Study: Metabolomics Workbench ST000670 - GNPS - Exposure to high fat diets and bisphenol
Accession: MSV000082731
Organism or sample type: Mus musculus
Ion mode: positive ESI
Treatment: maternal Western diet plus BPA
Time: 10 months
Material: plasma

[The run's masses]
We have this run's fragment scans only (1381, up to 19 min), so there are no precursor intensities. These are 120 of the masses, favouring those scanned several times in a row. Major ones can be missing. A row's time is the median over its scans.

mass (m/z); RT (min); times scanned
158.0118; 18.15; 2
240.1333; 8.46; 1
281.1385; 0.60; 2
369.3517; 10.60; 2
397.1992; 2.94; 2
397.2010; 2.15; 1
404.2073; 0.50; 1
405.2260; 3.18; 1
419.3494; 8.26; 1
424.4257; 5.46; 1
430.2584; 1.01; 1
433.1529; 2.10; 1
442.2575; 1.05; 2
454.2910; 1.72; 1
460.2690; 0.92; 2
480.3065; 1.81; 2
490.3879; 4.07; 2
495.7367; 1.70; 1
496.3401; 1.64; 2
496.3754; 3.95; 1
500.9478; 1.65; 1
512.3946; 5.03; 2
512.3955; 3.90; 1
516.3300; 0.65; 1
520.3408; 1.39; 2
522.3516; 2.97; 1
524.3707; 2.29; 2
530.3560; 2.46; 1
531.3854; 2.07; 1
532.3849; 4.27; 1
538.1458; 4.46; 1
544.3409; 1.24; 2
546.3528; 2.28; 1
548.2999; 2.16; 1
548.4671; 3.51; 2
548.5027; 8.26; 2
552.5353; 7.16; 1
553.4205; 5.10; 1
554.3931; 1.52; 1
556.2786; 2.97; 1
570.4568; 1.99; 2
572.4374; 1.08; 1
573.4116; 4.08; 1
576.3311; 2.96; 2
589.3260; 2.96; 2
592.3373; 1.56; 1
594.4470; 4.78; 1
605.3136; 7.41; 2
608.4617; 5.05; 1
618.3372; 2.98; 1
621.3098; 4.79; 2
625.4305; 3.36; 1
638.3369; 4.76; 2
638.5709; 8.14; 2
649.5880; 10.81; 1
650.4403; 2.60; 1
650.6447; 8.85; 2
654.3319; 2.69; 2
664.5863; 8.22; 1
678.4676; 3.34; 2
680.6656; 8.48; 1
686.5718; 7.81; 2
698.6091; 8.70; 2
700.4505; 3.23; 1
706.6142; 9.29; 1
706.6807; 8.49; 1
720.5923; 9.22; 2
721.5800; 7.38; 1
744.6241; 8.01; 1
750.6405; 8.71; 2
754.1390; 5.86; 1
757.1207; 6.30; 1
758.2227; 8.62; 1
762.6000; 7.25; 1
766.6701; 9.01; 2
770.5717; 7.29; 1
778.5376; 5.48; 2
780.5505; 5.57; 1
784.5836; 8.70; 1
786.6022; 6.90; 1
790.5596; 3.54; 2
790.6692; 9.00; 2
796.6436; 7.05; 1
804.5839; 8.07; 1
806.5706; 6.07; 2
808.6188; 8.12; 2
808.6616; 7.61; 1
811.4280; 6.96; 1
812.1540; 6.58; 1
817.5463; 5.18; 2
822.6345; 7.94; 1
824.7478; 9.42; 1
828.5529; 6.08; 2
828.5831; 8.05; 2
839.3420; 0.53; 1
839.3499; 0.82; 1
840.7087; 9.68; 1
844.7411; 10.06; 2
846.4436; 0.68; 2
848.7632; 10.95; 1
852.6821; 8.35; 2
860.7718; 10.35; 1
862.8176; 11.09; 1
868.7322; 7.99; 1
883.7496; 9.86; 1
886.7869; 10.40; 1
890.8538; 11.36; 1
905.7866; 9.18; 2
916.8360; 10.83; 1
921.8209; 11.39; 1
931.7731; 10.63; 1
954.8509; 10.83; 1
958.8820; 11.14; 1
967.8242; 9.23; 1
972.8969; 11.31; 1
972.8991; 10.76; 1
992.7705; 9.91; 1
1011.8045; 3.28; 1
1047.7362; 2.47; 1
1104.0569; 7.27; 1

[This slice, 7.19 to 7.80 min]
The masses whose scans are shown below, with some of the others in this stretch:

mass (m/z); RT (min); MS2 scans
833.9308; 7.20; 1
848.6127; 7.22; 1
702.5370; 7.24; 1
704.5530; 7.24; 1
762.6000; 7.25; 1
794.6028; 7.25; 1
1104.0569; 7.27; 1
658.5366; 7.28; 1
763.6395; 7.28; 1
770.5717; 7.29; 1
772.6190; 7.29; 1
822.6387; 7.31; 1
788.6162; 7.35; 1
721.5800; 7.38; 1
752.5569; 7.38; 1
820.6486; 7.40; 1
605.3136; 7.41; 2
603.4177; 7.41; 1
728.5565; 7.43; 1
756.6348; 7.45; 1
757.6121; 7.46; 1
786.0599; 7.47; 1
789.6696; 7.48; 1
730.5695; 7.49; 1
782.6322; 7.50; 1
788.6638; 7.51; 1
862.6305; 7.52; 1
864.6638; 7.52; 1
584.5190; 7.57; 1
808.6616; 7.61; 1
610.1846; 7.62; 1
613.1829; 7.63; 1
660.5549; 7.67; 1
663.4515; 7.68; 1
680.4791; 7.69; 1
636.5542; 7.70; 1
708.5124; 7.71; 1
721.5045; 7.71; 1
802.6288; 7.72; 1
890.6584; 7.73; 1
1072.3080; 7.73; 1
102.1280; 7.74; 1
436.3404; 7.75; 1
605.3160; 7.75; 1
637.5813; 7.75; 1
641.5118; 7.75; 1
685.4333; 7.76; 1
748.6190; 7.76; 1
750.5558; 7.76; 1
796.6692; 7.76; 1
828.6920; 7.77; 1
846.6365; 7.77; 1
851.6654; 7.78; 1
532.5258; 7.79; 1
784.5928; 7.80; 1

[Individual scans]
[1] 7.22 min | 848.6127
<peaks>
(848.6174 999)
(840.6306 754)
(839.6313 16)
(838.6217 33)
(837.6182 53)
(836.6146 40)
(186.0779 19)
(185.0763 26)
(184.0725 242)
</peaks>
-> Ion formula probably C49H87NO8P+.

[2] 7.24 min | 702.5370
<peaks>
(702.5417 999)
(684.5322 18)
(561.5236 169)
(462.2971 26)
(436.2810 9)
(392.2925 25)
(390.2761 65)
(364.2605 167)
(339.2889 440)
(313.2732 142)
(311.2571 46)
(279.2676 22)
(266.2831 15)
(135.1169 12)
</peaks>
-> Likely formula C39H76NO7P ([M+H]+, ion C39H77NO7P+). Likely class: Glycerophospholipids.
Peak assignments:
279.2676 C19H35O+
311.2571 C19H35O3+
313.2732 C19H37O3+
339.2889 C21H39O3+
364.2605 C18H39NO4P+
390.2761 C20H41NO4P+
392.2925 C20H43NO4P+
462.2971 C23H45NO6P+
561.5236 C37H69O3+ (loss of C2H8NO4P)
684.5322 C39H75NO6P+ (loss of H2O)
702.5417 precursor

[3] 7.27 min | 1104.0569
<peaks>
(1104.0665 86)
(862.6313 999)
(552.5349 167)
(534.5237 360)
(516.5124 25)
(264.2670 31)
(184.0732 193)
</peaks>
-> Ion formula probably C70H139N2O6+. This scan alone may not settle the call. Some main peaks are unassigned, so the spectrum may be mixed.

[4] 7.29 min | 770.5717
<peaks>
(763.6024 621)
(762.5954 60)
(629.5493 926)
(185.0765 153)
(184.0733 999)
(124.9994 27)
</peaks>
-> The ion is C43H81NO8P+. Likely class: Glycerophospholipids.
Peak assignments:
184.0733 C5H15NO4P+
629.5493 C41H73O4+ (loss of C2H8NO4P)

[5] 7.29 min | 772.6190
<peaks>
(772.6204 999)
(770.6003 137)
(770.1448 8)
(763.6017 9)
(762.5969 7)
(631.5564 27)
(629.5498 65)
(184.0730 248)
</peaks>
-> Level 3: PC O-36:2 | C44H86NO7P | [M+H]+. Sum composition; the individual chains are not resolved.
Peak assignments:
184.0730 C5H15NO4P+
629.5498 C41H73O4+
772.6204 precursor

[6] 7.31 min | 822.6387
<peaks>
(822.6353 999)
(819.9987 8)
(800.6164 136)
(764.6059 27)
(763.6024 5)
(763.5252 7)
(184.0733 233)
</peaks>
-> ether phosphatidylcholine; PC O-40:5; C48H88NO7P; [M+H]+.
Peak assignments:
184.0733 C5H15NO4P+
822.6353 precursor

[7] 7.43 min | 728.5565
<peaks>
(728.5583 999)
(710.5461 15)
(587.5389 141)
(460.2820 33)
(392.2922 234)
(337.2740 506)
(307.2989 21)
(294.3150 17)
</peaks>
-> Tentatively the lipid PE O-36:3 (C41H78NO7P, [M+H]+).
Peak assignments:
307.2989 C21H39O+
337.2740 C21H37O3+
460.2820 C23H43NO6P+
587.5389 C39H71O3+ (loss of C2H8NO4P)
728.5583 precursor

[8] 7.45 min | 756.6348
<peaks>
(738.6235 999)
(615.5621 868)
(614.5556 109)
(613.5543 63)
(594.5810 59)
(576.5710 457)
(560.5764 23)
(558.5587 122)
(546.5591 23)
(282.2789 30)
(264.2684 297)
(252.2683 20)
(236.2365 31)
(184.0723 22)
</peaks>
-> Likely formula C44H85NO8 ([M+H]+, ion C44H86NO8+). Likely class: Sphingolipids.
Peak assignments:
264.2684 C18H34N+
558.5587 C38H72NO+ (loss of C6H14O7)
576.5710 C38H74NO2+ (loss of C6H12O6)
594.5810 C38H76NO3+ (loss of C6H10O5)
613.5543 C41H73O3+
738.6235 C44H84NO7+ (loss of H2O)

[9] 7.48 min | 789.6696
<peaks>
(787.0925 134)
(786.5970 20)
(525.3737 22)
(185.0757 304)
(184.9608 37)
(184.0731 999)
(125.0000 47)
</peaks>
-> Likely the lipid SM 39:2;O2 (C44H87N2O6P, [M+NH4]+). The selected precursor is its M+1 isotope peak.

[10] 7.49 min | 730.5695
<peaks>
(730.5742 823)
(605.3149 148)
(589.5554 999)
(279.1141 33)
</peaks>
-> Ion formula probably C41H81NO7P+. Likely class: Glycerophospholipids.
Peak assignments:
589.5554 C39H73O3+ (loss of C2H8NO4P)
730.5742 precursor

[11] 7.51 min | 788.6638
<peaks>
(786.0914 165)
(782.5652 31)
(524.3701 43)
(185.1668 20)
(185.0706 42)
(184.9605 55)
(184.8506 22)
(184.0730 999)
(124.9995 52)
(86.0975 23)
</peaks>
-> Likely formula C44H87N2O6P ([M+NH4]+, ion C44H91N3O6P+). Likely class: Sphingolipids.
Peak assignments:
185.0706 C11H9N2O+

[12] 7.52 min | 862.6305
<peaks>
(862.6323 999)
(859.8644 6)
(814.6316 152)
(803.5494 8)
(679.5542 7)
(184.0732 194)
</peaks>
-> Fragments are those of a phosphatidylcholine. Mass fits PC 42:6, C50H88NO8P, as [M+H]+.
Peak assignments:
184.0732 C5H15NO4P+
862.6323 precursor

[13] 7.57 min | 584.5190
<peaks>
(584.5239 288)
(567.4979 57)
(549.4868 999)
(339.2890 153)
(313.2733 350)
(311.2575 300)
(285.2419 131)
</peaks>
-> Likely formula C35H66O5 ([M+NH4]+, ion C35H70NO5+). Likely class: Glycerolipids.
Peak assignments:
285.2419 C17H33O3+
311.2575 C19H35O3+
313.2733 C19H37O3+
339.2890 C21H39O3+
549.4868 C35H65O4+ (loss of H2O + NH3)
567.4979 C35H67O5+ (loss of NH3)
584.5239 precursor

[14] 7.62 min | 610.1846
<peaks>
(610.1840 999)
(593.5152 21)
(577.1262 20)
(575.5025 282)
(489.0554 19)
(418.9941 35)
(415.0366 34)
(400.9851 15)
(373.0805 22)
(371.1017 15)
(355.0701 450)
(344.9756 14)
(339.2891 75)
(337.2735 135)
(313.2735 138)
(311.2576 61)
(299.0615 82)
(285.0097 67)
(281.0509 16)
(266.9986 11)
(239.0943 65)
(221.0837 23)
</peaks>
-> Reads as siloxane background ion.

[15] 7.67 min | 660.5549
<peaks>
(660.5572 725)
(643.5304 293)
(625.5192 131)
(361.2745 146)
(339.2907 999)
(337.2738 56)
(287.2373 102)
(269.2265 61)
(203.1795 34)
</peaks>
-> Fragments are those of a diacylglycerol. Mass fits DG 18:1_20:4, C41H70O5, as [M+NH4]+.
Peak assignments:
269.2265 C20H29+
287.2373 C20H31O+
337.2738 C21H37O3+
339.2907 C21H39O3+
361.2745 C23H37O3+
625.5192 C41H69O4+ (loss of H2O + NH3)
643.5304 C41H71O5+ (loss of NH3)
660.5572 precursor

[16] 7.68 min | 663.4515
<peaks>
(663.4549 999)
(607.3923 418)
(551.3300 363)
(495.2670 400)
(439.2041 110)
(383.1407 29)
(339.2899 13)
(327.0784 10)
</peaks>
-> Putatively Tris(2,4-di-tert-butylphenyl)phosphate (C42H63O4P, [M+H]+): CC(C)(C)c1ccc(OP(=O)(Oc2ccc(C(C)(C)C)cc2C(C)(C)C)Oc2ccc(C(C)(C)C)cc2C(C)(C)C)c(C(C)(C)C)c1. Class: Organic acids and derivatives > Organic phosphoric acids and derivatives.
Peak assignments:
383.1407 C22H24O4P+
439.2041 C26H32O4P+
495.2670 C30H40O4P+ (loss of C12H24)
551.3300 C34H48O4P+ (loss of C8H16)
607.3923 C38H56O4P+ (loss of C4H8)
663.4549 precursor

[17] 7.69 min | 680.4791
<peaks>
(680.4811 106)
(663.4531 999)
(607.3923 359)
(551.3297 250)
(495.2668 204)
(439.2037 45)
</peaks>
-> Comes out with scan 16, and together they fit one molecule, C42H63O4P, as [M+H]+ there and [M+NH4]+ here. [M+NH4]+ of C42H63O4P, probably Tris(2,4-di-tert-butylphenyl)phosphate, CC(C)(C)c1ccc(OP(=O)(Oc2ccc(C(C)(C)C)cc2C(C)(C)C)Oc2ccc(C(C)(C)C)cc2C(C)(C)C)c(C(C)(C)C)c1. Likely class: Organic phosphoric acids and derivatives.
Peak assignments:
439.2037 C26H32O4P+
495.2668 C30H40O4P+ (loss of C12H27N)
551.3297 C34H48O4P+ (loss of C8H19N)
607.3923 C38H56O4P+ (loss of C4H11N)
663.4531 C42H64O4P+ (loss of NH3)
680.4811 precursor
Possible structures for C42H63O4P [M+NH4]+ (probability):
Tris(2,4-di-tert-butylphenyl)phosphate, CC(C)(C)c1ccc(OP(=O)(Oc2ccc(C(C)(C)C)cc2C(C)(C)C)Oc2ccc(C(C)(C)C)cc2C(C)(C)C)c(C(C)(C)C)c1: 0.73
tris(3,5-ditert-butylphenyl) phosphate, CC(C)(C)c1cc(OP(=O)(Oc2cc(C(C)(C)C)cc(C(C)(C)C)c2)Oc2cc(C(C)(C)C)cc(C(C)(C)C)c2)cc(C(C)(C)C)c1: 0.04
other: 0.23

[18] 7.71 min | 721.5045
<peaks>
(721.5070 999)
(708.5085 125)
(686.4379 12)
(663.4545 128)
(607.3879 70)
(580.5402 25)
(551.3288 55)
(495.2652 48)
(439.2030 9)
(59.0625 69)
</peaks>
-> Ion formula probably C44H70N2O4P+. This ion alone may not settle the call.
Peak assignments:
439.2030 C26H32O4P+
495.2652 C30H40O4P+
551.3288 C34H48O4P+ (loss of C10H22N2)
607.3879 C38H56O4P+ (loss of C6H14N2)
663.4545 C42H64O4P+ (loss of C2H6N2)
721.5070 precursor

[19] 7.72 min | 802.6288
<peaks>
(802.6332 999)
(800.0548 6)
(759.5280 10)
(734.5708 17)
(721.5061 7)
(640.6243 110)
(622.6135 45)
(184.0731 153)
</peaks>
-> phosphatidylcholine; PC 37:1; C45H88NO8P; [M+H]+. Only the total of carbons and double bonds is known.
Peak assignments:
184.0731 C5H15NO4P+
622.6135 C40H80NO3+ (loss of C5H9O5P)
640.6243 C40H82NO4+ (loss of C5H7O4P)
734.5708 C40H81NO8P+ (loss of C5H8)
802.6332 precursor

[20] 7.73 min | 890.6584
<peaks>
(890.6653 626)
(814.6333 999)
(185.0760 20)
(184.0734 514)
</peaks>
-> phosphatidylcholine; PC 44:6; C52H92NO8P; [M+H]+.
Peak assignments:
184.0734 C5H15NO4P+
814.6333 C46H89NO8P+ (loss of C6H4)
890.6653 precursor

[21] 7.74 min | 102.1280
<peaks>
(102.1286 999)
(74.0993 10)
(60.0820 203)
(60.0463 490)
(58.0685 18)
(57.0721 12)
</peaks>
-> Likely formula C6H15N ([M+H]+, ion C6H16N+).

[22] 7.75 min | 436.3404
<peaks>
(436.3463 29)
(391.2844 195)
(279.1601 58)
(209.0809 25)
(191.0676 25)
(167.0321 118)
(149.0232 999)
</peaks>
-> Likely formula C26H42O4 ([M+NH4]+, ion C26H46NO4+). Likely class: Benzene and substituted derivatives. This scan alone may not settle the call.
Peak assignments:
149.0232 C8H5O3+
279.1601 C16H23O4+ (loss of C10H23N)
391.2844 C24H39O4+ (loss of C2H7N)
436.3463 precursor

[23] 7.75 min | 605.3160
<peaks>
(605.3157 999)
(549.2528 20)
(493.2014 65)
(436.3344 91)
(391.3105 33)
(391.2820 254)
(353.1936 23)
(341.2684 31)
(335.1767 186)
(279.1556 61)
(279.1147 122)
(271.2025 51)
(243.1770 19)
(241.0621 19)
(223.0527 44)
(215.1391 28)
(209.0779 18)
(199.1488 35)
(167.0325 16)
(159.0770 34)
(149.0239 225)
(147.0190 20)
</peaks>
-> Ion formula probably C33H51O6P2+. Likely class: Benzene and substituted derivatives.
Peak assignments:
149.0239 C8H5O3+
199.1488 C15H19+
549.2528 C29H43O6P2+ (loss of C4H8)
605.3157 precursor

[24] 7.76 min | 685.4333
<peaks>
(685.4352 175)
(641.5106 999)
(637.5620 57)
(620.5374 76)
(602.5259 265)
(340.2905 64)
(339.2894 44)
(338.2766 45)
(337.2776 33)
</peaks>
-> Comes out with scan 16, and together they fit one molecule, C42H63O4P, as [M+H]+ there and [M+Na]+ here. So this ion is probably C42H63NaO4P+.

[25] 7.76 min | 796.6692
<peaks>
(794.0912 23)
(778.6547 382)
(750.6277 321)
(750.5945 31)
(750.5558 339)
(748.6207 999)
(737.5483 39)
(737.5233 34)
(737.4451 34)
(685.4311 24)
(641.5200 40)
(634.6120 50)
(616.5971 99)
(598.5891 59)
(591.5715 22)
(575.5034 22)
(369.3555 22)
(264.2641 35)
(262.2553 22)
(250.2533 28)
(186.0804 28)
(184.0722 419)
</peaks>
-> Losses from the precursor: H2O to 778.6547, C2H6O to 750.6277. No formula scored well. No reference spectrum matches.

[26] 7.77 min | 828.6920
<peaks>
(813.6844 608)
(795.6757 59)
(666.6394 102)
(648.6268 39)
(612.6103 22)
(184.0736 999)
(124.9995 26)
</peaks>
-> Likely formula C47H91N2O6P ([M+NH4]+, ion C47H95N3O6P+).
Peak assignments:
184.0736 C5H15NO4P+

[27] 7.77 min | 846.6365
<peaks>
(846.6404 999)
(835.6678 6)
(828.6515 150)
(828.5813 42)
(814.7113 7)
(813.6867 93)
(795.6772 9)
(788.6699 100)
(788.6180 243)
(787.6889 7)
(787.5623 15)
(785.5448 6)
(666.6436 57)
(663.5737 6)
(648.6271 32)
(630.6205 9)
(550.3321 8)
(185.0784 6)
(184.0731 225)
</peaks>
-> Ion formula probably C48H90NNaO7P+. This scan alone may not settle the call.

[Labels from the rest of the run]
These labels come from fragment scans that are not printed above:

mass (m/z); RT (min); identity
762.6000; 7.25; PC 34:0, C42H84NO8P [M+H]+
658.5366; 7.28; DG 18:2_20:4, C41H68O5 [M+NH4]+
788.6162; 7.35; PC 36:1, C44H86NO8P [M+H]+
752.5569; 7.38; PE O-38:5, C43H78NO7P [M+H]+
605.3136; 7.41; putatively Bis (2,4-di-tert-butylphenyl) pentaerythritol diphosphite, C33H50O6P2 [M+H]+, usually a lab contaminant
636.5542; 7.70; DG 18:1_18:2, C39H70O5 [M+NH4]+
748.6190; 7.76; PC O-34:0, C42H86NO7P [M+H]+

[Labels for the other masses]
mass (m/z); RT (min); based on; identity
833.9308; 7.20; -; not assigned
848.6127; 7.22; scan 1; tentatively C49H87NO8P+
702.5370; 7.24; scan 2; probably C39H76NO7P [M+H]+
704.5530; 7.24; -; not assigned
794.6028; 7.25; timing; probably [M+Na]+ of the molecule that gives 772.6190 (PC O-36:2)
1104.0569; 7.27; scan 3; tentatively C70H139N2O6+ (the spectrum may be mixed)
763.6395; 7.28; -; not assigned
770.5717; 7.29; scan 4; C43H81NO8P+
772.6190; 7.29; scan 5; PC O-36:2, C44H86NO7P [M+H]+
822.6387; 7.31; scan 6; PC O-40:5, C48H88NO7P [M+H]+
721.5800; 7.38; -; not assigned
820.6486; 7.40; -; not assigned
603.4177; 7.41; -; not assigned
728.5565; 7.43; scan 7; tentatively PE O-36:3, C41H78NO7P [M+H]+
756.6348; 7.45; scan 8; probably C44H85NO8 [M+H]+
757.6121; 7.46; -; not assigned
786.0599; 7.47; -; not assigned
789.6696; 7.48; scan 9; perhaps an isotope peak of C44H91N3O6P+
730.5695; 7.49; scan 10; tentatively C41H81NO7P+
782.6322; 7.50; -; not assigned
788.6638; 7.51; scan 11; probably C44H87N2O6P [M+NH4]+
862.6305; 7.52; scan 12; PC 42:6, C50H88NO8P [M+H]+
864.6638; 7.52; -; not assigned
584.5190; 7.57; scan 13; probably C35H66O5 [M+NH4]+
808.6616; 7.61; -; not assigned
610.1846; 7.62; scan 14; probably a siloxane background ion
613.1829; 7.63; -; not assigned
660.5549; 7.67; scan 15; DG 18:1_20:4, C41H70O5 [M+NH4]+
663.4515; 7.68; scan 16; putatively Tris(2,4-di-tert-butylphenyl)phosphate, C42H63O4P [M+H]+, usually a lab contaminant
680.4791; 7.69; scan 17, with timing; probably [M+NH4]+ of the molecule that gives 663.4515 (putatively Tris(2,4-di-tert-butylphenyl)phosphate), usually a lab contaminant
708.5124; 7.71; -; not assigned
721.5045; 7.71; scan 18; tentatively C44H70N2O4P+
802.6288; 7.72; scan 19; PC 37:1, C45H88NO8P [M+H]+
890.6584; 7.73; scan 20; PC 44:6, C52H92NO8P [M+H]+
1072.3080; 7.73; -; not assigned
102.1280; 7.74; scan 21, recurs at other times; probably C6H15N [M+H]+ (perhaps background, or a peak's tail)
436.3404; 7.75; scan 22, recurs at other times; probably C26H42O4 [M+NH4]+ (perhaps background, or a peak's tail)
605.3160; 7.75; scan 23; tentatively C33H51O6P2+
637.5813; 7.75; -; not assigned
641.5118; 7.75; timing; probably [M+Na]+ of the molecule that gives 636.5542 (DG 18:1_18:2)
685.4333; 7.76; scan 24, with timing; probably [M+Na]+ of the molecule that gives 663.4515 (putatively Tris(2,4-di-tert-butylphenyl)phosphate), usually a lab contaminant
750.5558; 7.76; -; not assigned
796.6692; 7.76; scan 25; not assigned
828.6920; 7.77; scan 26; probably C47H91N2O6P [M+NH4]+
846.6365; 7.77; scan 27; tentatively C48H90NNaO7P+
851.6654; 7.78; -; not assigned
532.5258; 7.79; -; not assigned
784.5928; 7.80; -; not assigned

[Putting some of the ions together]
- At 7.29 min, 2 masses probably come from one molecule, PC O-36:2 (C44H86NO7P): 772.6190 [M+H]+ and 794.6028 [M+Na]+.
- At 7.68 min, 3 masses probably come from one molecule, putatively Tris(2,4-di-tert-butylphenyl)phosphate (C42H63O4P), usually a lab contaminant: 663.4515 [M+H]+, 685.4333 [M+Na]+ and 680.4791 [M+NH4]+.
- At 7.70 min, 2 masses probably come from one molecule, DG 18:1_18:2 (C39H70O5): 636.5542 [M+NH4]+ and 641.5118 [M+Na]+.